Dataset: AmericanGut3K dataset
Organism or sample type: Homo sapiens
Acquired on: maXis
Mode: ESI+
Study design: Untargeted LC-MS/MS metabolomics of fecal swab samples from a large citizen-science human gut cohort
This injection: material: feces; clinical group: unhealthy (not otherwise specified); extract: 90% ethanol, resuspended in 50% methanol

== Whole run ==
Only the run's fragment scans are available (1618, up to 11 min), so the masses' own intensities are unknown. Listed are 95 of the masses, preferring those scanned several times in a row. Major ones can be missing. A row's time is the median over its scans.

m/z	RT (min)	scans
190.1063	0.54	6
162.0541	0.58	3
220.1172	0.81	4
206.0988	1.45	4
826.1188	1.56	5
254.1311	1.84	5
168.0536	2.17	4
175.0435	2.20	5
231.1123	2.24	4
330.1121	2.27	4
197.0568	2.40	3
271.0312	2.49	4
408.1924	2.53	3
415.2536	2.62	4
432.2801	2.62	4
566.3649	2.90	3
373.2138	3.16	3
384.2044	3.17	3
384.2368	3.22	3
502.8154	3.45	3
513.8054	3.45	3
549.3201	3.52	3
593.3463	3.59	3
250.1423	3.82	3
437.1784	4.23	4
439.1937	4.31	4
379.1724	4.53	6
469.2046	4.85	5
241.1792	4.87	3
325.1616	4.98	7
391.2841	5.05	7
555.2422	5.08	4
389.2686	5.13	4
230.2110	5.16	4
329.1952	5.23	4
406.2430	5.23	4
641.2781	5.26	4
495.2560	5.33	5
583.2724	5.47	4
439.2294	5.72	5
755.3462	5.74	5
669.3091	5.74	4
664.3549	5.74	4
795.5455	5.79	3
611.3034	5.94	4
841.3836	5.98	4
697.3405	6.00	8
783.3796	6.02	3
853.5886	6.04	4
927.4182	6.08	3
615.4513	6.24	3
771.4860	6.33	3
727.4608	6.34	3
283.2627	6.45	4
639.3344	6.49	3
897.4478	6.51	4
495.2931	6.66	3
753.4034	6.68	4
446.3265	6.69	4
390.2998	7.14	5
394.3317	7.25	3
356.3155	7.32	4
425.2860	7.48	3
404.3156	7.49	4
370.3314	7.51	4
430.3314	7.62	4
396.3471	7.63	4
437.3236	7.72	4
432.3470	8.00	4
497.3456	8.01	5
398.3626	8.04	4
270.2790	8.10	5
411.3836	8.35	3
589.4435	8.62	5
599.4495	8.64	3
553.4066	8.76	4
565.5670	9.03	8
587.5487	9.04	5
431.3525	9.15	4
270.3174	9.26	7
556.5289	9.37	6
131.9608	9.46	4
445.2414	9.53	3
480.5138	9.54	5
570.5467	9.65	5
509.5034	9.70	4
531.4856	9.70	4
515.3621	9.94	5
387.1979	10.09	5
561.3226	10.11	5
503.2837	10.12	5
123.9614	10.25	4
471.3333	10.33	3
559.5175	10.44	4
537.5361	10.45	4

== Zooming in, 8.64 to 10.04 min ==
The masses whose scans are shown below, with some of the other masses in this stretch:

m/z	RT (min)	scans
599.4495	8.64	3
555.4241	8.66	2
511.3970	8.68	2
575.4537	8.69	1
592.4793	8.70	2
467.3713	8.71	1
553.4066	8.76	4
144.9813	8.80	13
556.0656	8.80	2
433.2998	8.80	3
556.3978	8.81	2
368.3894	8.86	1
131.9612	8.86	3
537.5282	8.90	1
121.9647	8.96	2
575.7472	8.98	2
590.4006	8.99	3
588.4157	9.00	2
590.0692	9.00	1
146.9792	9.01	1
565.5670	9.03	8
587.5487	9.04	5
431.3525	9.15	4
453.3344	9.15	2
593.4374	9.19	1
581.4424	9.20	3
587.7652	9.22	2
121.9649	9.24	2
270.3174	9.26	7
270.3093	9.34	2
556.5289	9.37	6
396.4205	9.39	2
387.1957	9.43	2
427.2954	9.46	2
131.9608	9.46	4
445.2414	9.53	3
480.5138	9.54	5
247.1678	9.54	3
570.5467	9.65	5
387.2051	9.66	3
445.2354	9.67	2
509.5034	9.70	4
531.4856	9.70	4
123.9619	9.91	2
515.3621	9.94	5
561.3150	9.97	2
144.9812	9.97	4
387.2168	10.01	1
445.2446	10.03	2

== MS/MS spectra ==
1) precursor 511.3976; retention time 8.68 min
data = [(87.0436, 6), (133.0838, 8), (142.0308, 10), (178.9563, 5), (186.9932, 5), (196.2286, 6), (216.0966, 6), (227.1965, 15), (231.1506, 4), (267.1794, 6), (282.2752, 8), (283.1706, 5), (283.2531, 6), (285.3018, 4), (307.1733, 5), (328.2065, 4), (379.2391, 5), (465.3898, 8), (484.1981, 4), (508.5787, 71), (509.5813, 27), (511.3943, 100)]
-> Ion formula probably C28H56NaO6+. This scan alone may not settle the call. Some main peaks are unassigned, so the spectrum may be mixed.

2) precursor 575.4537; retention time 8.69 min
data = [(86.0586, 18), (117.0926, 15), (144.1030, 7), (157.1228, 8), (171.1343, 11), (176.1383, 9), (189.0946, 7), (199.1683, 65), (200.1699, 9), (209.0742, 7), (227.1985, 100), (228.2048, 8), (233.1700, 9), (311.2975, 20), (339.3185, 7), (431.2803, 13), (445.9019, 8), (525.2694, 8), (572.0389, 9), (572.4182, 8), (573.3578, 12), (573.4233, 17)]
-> Ion formula probably C32H63O8+. This scan alone may not settle the call.
Peak formulas, by exact mass:
199.1683: C12H23O2+
227.1985: C14H27O2+

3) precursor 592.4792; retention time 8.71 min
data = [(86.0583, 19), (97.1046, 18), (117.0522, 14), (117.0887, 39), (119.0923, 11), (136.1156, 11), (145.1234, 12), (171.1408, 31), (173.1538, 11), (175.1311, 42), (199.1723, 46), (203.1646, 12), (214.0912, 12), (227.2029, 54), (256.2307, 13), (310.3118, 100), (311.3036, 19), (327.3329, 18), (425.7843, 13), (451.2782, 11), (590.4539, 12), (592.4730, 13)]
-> Ion formula probably C32H66NO8+. This scan alone may not settle the call. Some main peaks are unassigned, so the spectrum may be mixed.

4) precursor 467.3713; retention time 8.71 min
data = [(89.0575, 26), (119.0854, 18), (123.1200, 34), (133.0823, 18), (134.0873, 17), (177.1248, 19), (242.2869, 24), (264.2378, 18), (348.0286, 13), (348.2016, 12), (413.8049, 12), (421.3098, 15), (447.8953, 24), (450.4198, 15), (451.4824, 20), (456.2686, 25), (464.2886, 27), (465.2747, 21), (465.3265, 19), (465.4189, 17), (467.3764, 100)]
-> Ion formula probably C26H52NaO5+. This ion alone may not settle the call.

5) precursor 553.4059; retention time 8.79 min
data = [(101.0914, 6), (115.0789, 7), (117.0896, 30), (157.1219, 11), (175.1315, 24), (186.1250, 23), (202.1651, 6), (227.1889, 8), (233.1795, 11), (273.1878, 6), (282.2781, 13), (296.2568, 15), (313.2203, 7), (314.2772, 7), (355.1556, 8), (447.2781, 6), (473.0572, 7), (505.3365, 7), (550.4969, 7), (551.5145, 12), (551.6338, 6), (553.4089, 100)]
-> Fragments with one fitting formula: 157.1219 C9H17O2+.

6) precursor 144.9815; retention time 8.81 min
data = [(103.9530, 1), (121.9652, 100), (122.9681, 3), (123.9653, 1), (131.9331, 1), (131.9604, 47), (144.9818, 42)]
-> Reads as inorganic or metal-containing ion.

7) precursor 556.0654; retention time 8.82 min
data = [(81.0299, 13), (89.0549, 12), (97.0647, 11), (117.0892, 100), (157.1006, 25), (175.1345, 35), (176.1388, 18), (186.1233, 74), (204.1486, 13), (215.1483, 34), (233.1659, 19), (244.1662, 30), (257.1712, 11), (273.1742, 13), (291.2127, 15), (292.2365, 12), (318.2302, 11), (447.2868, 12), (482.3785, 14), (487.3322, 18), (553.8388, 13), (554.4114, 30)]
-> Fragments with one fitting formula: 157.1006 C12H13+, 97.0647 C6H9O+.

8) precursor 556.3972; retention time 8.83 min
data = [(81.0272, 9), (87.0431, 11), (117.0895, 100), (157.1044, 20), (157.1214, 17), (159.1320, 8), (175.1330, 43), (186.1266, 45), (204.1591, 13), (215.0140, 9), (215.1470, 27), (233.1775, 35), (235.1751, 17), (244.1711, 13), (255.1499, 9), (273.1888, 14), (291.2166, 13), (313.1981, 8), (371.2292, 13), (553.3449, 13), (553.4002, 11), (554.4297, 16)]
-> Ion formula probably C34H54NO5+. This scan alone may not settle the call.

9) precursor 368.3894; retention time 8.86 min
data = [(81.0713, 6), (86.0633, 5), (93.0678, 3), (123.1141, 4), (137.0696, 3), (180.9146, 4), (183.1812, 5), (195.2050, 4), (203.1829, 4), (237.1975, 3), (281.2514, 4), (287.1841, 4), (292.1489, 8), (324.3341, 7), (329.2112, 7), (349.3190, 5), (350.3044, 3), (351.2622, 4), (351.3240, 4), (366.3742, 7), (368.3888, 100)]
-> Ion formula probably C24H50NO+. This scan alone may not settle the call.

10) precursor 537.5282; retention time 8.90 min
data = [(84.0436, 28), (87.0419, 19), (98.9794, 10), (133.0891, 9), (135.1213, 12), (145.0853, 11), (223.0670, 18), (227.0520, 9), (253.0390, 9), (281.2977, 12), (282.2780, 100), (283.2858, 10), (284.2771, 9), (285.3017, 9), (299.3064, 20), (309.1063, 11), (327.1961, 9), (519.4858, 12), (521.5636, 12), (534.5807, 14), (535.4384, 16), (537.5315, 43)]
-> Fragments with one fitting formula: 145.0853 C7H13O3+, 84.0436 C4H6NO+.

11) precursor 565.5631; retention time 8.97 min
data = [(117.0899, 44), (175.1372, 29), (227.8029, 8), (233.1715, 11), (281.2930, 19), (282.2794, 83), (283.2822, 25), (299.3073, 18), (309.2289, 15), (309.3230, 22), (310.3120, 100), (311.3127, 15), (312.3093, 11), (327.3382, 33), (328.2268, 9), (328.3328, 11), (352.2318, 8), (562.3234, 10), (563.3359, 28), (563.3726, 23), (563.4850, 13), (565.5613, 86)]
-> Ion formula probably C36H73N2O2+. This scan alone may not settle the call.

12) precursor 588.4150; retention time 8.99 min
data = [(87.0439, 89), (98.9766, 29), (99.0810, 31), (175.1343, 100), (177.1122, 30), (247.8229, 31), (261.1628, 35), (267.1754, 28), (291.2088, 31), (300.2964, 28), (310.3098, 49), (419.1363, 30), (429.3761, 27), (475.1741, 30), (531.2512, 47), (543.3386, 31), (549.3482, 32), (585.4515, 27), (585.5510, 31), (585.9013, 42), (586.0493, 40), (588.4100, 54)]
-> Fragments with one fitting formula: 87.0439 C4H7O2+.

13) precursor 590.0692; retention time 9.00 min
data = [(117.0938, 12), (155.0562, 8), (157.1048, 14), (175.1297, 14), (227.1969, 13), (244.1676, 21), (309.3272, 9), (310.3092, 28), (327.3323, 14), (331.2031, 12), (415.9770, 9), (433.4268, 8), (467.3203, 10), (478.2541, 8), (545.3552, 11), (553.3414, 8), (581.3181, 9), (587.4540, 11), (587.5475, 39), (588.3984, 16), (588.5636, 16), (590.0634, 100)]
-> Reads as inorganic or metal-containing ion. This scan alone may not settle the call.

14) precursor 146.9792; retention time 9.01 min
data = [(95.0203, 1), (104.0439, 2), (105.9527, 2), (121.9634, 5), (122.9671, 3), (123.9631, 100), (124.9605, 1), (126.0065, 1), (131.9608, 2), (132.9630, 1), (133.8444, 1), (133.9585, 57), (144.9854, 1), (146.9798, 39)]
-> Reads as inorganic or metal-containing ion.

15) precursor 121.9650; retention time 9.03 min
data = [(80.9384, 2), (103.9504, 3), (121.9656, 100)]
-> Reads as inorganic or metal-containing ion. This scan alone may not settle the call.

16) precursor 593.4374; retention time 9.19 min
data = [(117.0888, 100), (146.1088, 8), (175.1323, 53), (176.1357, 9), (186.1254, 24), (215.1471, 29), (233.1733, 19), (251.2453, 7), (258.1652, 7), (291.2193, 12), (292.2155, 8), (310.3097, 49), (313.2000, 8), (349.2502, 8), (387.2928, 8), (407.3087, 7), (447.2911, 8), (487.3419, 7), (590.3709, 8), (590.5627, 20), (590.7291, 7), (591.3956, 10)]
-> Ion formula probably C30H61N2O9+. This scan alone may not settle the call.

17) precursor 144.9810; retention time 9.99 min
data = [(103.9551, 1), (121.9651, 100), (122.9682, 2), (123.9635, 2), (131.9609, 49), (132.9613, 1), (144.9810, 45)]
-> Reads as inorganic or metal-containing ion.

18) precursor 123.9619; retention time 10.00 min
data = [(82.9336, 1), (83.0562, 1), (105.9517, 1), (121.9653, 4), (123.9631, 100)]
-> Reads as inorganic or metal-containing ion.

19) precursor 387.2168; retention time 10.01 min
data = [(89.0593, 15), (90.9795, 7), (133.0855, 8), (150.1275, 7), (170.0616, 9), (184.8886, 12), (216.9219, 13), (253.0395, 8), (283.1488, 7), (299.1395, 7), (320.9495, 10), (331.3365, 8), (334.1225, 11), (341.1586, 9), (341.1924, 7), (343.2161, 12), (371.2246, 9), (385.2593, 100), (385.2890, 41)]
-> Fragments with one fitting formula: 150.1275 C10H16N+, 133.0855 C6H13O3+, 89.0593 C4H9O2+.

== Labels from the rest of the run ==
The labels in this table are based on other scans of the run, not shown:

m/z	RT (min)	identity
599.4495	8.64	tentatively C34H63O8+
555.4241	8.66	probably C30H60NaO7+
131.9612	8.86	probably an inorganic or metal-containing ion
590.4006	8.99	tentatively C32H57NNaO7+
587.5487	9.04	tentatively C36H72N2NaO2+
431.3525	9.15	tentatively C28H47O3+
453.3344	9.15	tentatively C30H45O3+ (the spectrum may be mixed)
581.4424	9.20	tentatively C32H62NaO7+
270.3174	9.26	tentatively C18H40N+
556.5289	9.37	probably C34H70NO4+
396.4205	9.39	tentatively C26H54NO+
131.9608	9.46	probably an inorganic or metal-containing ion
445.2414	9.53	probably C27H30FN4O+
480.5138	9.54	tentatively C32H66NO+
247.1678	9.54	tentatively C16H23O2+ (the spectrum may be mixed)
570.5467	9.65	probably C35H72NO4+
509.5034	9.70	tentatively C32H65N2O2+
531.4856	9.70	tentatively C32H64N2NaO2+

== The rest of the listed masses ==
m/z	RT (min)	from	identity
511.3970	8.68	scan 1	tentatively C28H56NaO6+ (the spectrum may be mixed)
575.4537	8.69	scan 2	tentatively C32H63O8+
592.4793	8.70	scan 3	tentatively C32H66NO8+ (the spectrum may be mixed)
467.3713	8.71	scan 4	tentatively C26H52NaO5+
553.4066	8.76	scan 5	no label
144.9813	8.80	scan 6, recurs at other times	probably an inorganic or metal-containing ion (perhaps background, or a peak's tail)
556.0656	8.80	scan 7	no label
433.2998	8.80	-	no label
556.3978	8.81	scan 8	tentatively C34H54NO5+
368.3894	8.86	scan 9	tentatively C24H50NO+
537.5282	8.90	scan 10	no label
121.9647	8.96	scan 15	probably an inorganic or metal-containing ion
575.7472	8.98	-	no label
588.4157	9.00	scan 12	no label
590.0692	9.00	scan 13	probably an inorganic or metal-containing ion
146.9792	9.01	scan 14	probably an inorganic or metal-containing ion
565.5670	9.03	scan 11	tentatively C36H73N2O2+
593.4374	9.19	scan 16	tentatively C30H61N2O9+
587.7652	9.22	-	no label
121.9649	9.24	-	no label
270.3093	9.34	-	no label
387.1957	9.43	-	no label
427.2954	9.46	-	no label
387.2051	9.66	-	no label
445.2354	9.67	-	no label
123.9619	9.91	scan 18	probably an inorganic or metal-containing ion
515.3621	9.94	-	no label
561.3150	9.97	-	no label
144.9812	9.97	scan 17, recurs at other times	probably an inorganic or metal-containing ion (perhaps background, or a peak's tail)
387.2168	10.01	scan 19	no label
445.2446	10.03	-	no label